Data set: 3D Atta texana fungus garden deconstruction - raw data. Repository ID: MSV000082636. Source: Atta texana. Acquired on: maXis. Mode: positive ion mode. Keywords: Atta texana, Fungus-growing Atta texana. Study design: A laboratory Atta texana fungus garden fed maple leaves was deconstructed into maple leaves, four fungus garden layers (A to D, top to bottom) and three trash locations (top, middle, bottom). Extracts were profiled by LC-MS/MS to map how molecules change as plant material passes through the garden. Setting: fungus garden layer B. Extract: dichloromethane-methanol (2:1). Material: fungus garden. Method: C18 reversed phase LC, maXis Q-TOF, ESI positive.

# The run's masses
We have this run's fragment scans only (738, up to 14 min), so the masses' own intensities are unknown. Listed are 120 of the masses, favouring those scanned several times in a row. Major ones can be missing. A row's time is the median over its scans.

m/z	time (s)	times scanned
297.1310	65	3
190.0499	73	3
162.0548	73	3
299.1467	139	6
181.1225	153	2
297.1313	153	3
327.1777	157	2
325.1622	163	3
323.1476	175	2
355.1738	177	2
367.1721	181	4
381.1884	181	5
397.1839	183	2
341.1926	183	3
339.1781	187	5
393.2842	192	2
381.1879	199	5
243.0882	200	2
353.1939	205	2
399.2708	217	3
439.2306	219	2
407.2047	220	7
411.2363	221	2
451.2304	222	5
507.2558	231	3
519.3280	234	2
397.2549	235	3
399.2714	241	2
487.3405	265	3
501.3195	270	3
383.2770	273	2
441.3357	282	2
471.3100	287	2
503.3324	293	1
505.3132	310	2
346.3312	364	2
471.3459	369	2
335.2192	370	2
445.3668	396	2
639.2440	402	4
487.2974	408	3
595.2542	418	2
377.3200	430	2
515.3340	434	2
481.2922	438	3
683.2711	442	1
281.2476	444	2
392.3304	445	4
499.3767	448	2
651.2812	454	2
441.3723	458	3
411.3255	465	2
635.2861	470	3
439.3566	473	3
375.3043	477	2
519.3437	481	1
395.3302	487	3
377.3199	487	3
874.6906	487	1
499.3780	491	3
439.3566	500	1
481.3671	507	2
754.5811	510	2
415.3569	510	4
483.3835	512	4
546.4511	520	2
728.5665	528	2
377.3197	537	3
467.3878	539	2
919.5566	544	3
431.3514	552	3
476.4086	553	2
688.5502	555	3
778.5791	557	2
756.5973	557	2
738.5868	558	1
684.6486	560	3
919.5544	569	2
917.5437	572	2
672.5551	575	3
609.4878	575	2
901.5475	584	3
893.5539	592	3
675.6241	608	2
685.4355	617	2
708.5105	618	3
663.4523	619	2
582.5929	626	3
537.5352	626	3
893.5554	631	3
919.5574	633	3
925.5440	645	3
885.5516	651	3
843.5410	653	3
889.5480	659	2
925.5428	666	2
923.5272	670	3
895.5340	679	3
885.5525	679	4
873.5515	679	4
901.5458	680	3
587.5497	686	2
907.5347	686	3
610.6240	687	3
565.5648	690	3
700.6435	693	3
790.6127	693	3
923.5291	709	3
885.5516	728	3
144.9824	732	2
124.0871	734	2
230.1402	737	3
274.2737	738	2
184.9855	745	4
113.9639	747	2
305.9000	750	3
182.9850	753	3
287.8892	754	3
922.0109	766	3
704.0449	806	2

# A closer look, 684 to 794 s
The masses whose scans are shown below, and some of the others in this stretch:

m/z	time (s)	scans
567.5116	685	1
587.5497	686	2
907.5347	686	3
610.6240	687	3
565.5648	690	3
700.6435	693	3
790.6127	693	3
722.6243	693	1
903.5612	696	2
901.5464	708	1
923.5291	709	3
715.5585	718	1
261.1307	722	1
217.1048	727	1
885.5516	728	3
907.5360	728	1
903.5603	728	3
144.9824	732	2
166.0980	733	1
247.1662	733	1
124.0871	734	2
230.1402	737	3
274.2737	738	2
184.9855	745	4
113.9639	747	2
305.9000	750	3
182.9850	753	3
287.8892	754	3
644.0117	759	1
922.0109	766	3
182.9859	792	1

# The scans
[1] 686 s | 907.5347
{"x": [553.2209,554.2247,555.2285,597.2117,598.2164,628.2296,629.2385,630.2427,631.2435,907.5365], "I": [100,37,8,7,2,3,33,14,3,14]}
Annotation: Best ion formula, uncertain: C55H72N4NaO6+.
Chance of each structure for C55H72N4O6 [M+Na]+:
- Pheophytin-b, C=Cc1c(C)c2cc3nc(c4c5[nH]c(cc6nc(cc1[nH]2)C(C=O)=C6CC)c(C)c5C(=O)C4C(=O)OC)C(CCC(=O)OCC=C(C)CCCC(C)CCCC(C)CCCC(C)C)C3C, p=13%
- other, p=87%
Peaks:
- 597.2117 C34H30N4NaO5+
- 907.5365 C55H72N4NaO6+ precursor

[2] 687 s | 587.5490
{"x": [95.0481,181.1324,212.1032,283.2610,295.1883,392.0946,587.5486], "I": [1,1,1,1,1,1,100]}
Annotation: Composition C36H72N2NaO2+; not identified further. Another ion of the same compound would help confirm this.

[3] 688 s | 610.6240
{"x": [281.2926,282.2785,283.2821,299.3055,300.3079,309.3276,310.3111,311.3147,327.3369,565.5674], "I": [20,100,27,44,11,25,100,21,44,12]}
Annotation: Precursor loses C2H7N to 565.5674. Candidate ion formulas, none certain: C38H80N3O2+, score 0.31.

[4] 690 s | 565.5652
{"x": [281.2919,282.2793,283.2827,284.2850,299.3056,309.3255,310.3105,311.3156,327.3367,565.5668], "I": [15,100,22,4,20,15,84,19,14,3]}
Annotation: [M+H]+ of C36H72N2O2; probably N-[2-(hexadecanoylamino)ethyl]octadecanamide, CCCCCCCCCCCCCCCCCC(=O)NCCNC(=O)CCCCCCCCCCCCCCC or a near isomer. Likely class: Fatty Acyls.
Peaks:
- 282.2793 C18H36NO+
- 299.3056 C18H39N2O+
- 309.3255 C20H41N2+
- 310.3105 C20H40NO+
- 327.3367 C20H43N2O+
- 565.5668 C36H73N2O2+ precursor

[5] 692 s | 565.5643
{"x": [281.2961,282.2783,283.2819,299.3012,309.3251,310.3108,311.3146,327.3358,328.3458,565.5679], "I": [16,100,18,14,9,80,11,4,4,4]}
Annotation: [M+H]+ of C36H72N2O2; probably N-[2-(hexadecanoylamino)ethyl]octadecanamide, CCCCCCCCCCCCCCCCCC(=O)NCCNC(=O)CCCCCCCCCCCCCCC or a near isomer. Likely class: Fatty Acyls.
Peaks:
- 281.2961 C18H37N2+
- 282.2783 C18H36NO+
- 309.3251 C20H41N2+
- 310.3108 C20H40NO+
- 327.3358 C20H43N2O+
- 565.5679 C36H73N2O2+ precursor

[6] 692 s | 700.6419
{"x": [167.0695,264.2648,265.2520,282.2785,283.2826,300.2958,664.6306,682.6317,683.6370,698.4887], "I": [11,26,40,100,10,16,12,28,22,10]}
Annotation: C42H86NO6+; most likely C42H85NO6 as [M+H]+. No structure assigned.
Peaks:
- 167.0695 C9H11O3+
- 265.2520 C18H33O+
- 282.2785 C18H36NO+
- 682.6317 C42H84NO5+ (H2O lost)

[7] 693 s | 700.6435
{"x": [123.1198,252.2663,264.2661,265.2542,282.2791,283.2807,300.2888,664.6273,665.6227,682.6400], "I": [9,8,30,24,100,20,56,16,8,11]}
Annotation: A weak lead: Cer 42:0;O5, C42H85NO6, [M+H]+.
Peaks:
- 282.2791 C18H36NO+
- 300.2888 C18H38NO2+

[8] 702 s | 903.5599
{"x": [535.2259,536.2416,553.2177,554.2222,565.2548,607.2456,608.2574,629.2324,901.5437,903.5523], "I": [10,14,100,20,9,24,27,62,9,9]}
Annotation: Best ion formula, uncertain: C55H75N4O7+. Likely class: Tetrapyrroles and derivatives. This scan alone may not settle the call.
Peaks:
- 536.2416 C34H34NO5+
- 553.2177 C32H31N3O6+•
- 607.2456 C36H35N2O7+
- 903.5523 C55H75N4O7+ precursor

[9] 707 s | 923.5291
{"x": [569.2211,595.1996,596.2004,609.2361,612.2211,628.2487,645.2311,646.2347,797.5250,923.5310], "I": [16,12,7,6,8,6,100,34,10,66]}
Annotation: C55H72N4NaO7+; most likely C55H72N4O7 as [M+Na]+. No structure assigned. This scan alone may not settle the call.
Peaks:
- 569.2211 C37H31NO5+•
- 923.5310 C55H72N4NaO7+ precursor

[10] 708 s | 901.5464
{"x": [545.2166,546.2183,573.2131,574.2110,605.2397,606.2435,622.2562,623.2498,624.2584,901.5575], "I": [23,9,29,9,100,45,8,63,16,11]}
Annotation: Appears at about the same time as scan 9, and together they fit one molecule, C55H72N4O7, as [M+Na]+ there and [M+H]+ here. Tentatively C=Cc1c(C)c2cc3nc(c4c5[nH]c(cc6nc(cc1[nH]2)C(C=O)=C6CC)c(C)c5C(=O)C4(O)C(=O)OC)C(CCC(=O)OCC=C(C)CCCC(C)CCCC(C)CCCC(C)C)C3C or a related isomer (C55H72N4O7, [M+H]+). Likely class: Tetrapyrroles and derivatives.
Peaks:
- 545.2166 C33H29N4O4+
- 573.2131 C34H29N4O5+
- 605.2397 C35H33N4O6+
- 622.2562 C36H36N3O7+
- 623.2498 C35H35N4O7+
- 624.2584 C35H36N4O7+•

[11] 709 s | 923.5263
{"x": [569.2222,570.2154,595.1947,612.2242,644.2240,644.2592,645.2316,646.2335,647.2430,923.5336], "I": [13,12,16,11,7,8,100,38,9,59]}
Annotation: Comes out with scan 10, and together they fit one molecule, C55H72N4O7, as [M+H]+ there and [M+Na]+ here. So this ion is probably C55H72N4NaO7+.
Peaks:
- 570.2154 C36H30N2O5+•
- 595.1947 C34H28N4NaO5+
- 612.2242 C36H33N2NaO6+•
- 644.2592 C38H39NNaO7+
- 923.5336 C55H72N4NaO7+ precursor

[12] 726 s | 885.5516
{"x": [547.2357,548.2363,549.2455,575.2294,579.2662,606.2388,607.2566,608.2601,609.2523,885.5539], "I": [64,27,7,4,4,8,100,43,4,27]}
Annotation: C55H73N4O6+; most likely C55H72N4O6 as [M+H]+. No structure assigned. Likely class: Tetrapyrroles and derivatives.
Peaks:
- 547.2357 C33H31N4O4+
- 607.2566 C35H35N4O6+
- 885.5539 C55H73N4O6+ precursor

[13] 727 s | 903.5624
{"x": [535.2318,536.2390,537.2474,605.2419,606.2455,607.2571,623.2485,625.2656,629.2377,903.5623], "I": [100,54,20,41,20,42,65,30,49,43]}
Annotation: C55H75N4O7+; most likely C55H74N4O7 as [M+H]+. No structure assigned. Likely class: Tetrapyrroles and derivatives. This scan alone may not settle the call.
Chance of each structure for C55H74N4O7 [M+H]+:
- C=Cc1c(C)c2cc3nc(c4c5nc(cc6[nH]c(cc1[nH]2)c(C)c6CC)C(C)=C5C(=O)OC4(O)C(=O)OC)C(CCC(=O)OCC=C(C)CCCC(C)CCCC(C)CCCC(C)C)C3C, p=38%
- other, p=62%
Peaks:
- 535.2318 C32H31N4O4+
- 536.2390 C29H34N3O7+
- 537.2474 C32H33N4O4+
- 605.2419 C35H33N4O6+
- 607.2571 C35H35N4O6+
- 623.2485 C35H35N4O7+
- 625.2656 C35H37N4O7+
- 903.5623 C55H75N4O7+ precursor

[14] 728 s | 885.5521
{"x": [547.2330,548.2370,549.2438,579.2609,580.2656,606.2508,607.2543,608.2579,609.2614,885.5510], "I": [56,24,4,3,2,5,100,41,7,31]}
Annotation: C55H73N4O6+; most likely C55H72N4O6 as [M+H]+. No structure assigned. Likely class: Tetrapyrroles and derivatives.
Peaks:
- 547.2330 C33H31N4O4+
- 607.2543 C35H35N4O6+
- 885.5510 C55H73N4O6+ precursor

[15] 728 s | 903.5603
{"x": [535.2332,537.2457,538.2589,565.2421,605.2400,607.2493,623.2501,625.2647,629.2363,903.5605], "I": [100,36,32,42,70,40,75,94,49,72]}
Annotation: Best ion formula, uncertain: C55H75N4O7+.
Chance of each structure for C55H74N4O7 [M+H]+:
- C=Cc1c(C)c2cc3nc(c4c5nc(cc6[nH]c(cc1[nH]2)c(C)c6CC)C(C)=C5C(=O)OC4(O)C(=O)OC)C(CCC(=O)OCC=C(C)CCCC(C)CCCC(C)CCCC(C)C)C3C, p=7%
- CCC1=C(C)C2=NC1=CC1=C(C)C3=C(O)C(O)(C(=O)OC)C(=C4NC(=CC5=NC(=C2)C(C(C)=O)=C5C)C(C)C4CCC(=O)OCC=C(C)CCCC(C)CCCC(C)CCCC(C)C)C3=N1, p=5%
- other, p=88%
Peaks:
- 535.2332 C32H31N4O4+
- 537.2457 C29H35N3O7+•
- 538.2589 C34H36NO5+
- 565.2421 C33H33N4O5+
- 605.2400 C35H33N4O6+
- 623.2501 C35H35N4O7+
- 625.2647 C35H37N4O7+
- 903.5605 C55H75N4O7+ precursor

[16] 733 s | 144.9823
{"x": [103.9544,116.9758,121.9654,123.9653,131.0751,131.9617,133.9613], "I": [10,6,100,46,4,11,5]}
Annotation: Reads as inorganic or metal-containing ion.

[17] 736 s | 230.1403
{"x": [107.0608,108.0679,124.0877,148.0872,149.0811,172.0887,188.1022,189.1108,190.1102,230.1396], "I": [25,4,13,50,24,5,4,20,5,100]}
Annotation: Composition C12H16N5+; not identified further. Likely class: Diazines. This scan alone may not settle the call.
Peaks:
- 107.0608 C6H7N2+ (C6H9N3 lost)
- 124.0877 C6H10N3+ (C6H6N2 lost)
- 148.0872 C8H10N3+ (C4H6N2 lost)
- 149.0811 C7H9N4+ (C5H7N lost)
- 230.1396 C12H16N5+ precursor

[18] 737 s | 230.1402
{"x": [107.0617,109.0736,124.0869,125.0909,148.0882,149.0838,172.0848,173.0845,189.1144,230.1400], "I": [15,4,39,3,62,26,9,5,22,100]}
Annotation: Composition C12H16N5+; not identified further. This scan alone may not settle the call.

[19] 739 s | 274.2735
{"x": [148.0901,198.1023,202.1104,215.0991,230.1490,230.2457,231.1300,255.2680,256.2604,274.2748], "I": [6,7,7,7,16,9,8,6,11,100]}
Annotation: Best ion formula, uncertain: C16H36NO2+.

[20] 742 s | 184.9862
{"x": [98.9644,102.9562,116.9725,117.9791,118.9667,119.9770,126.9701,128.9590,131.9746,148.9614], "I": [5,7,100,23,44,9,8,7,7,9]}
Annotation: Reads as inorganic or metal-containing ion.

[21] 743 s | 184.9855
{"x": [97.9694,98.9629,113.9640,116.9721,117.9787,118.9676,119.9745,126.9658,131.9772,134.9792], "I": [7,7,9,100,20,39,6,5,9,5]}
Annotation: Reads as inorganic or metal-containing ion.

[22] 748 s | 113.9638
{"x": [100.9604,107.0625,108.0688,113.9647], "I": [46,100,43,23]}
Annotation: Reads as inorganic or metal-containing ion. This scan alone may not settle the call.

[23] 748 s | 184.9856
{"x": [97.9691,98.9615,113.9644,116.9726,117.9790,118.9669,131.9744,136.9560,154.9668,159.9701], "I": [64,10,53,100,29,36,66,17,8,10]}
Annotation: Reads as inorganic or metal-containing ion.

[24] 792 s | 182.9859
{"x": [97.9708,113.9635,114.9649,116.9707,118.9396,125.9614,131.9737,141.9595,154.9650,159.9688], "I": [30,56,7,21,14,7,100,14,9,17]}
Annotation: Reads as inorganic or metal-containing ion.

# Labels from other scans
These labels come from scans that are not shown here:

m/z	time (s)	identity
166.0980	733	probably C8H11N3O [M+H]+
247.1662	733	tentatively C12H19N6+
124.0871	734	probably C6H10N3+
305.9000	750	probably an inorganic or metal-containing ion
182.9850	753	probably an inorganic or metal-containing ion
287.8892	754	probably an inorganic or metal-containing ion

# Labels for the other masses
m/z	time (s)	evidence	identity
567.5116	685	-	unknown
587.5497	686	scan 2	probably C36H72N2NaO2+
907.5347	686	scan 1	tentatively C55H72N4NaO6+
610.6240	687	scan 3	unknown
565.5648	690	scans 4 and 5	likely N-[2-(hexadecanoylamino)ethyl]octadecanamide or an isomer, C36H72N2O2 [M+H]+, usually a lab contaminant
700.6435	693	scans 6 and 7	tentatively Cer 42:0;O5, C42H85NO6 [M+H]+
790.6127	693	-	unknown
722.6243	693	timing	probably [M+Na]+ of the molecule that gives 700.6435 (tentatively Cer 42:0;O5)
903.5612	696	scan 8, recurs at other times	tentatively C55H75N4O7+ (perhaps background, or a peak's tail)
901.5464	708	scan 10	tentatively C=Cc1c(C)c2cc3nc(c4c5[nH]c(cc6nc(cc1[nH]2)C(C=O)=C6CC)c(C)c5C(=O)C4(O)C(=O)OC)C(CCC(=O)OCC=C(C)CCCC(C)CCCC(C)CCCC(C)C)C3C or an isomer, C55H72N4O7 [M+H]+
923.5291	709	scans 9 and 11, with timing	probably [M+Na]+ of the molecule that gives 901.5464 (C55H72N4O7)
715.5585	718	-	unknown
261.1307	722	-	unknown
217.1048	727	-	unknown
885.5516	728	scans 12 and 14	probably C55H72N4O6 [M+H]+
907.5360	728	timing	probably [M+Na]+ of the molecule that gives 885.5516 (C55H72N4O6)
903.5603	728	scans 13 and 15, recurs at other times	probably C55H74N4O7 [M+H]+ (perhaps background, or a peak's tail)
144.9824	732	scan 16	probably an inorganic or metal-containing ion
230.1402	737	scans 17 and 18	probably C12H16N5+
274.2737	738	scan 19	tentatively C16H36NO2+
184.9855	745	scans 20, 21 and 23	probably an inorganic or metal-containing ion
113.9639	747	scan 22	probably an inorganic or metal-containing ion
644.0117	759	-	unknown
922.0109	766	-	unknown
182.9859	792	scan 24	probably an inorganic or metal-containing ion

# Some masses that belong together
- At 693 s, 2 masses probably come from one molecule, tentatively Cer 42:0;O5 (C42H85NO6): 700.6435 [M+H]+ and 722.6243 [M+Na]+.
- At 708 s, 2 masses probably come from one molecule, tentatively C=Cc1c(C)c2cc3nc(c4c5[nH]c(cc6nc(cc1[nH]2)C(C=O)=C6CC)c(C)c5C(=O)C4(O)C(=O)OC)C(CCC(=O)OCC=C(C)CCCC(C)CCCC(C)CCCC(C)C)C3C or an isomer (C55H72N4O7): 901.5464 [M+H]+ and 923.5291 [M+Na]+.
- At 728 s, 2 masses probably come from one molecule, C55H72N4O6: 885.5516 [M+H]+ and 907.5360 [M+Na]+.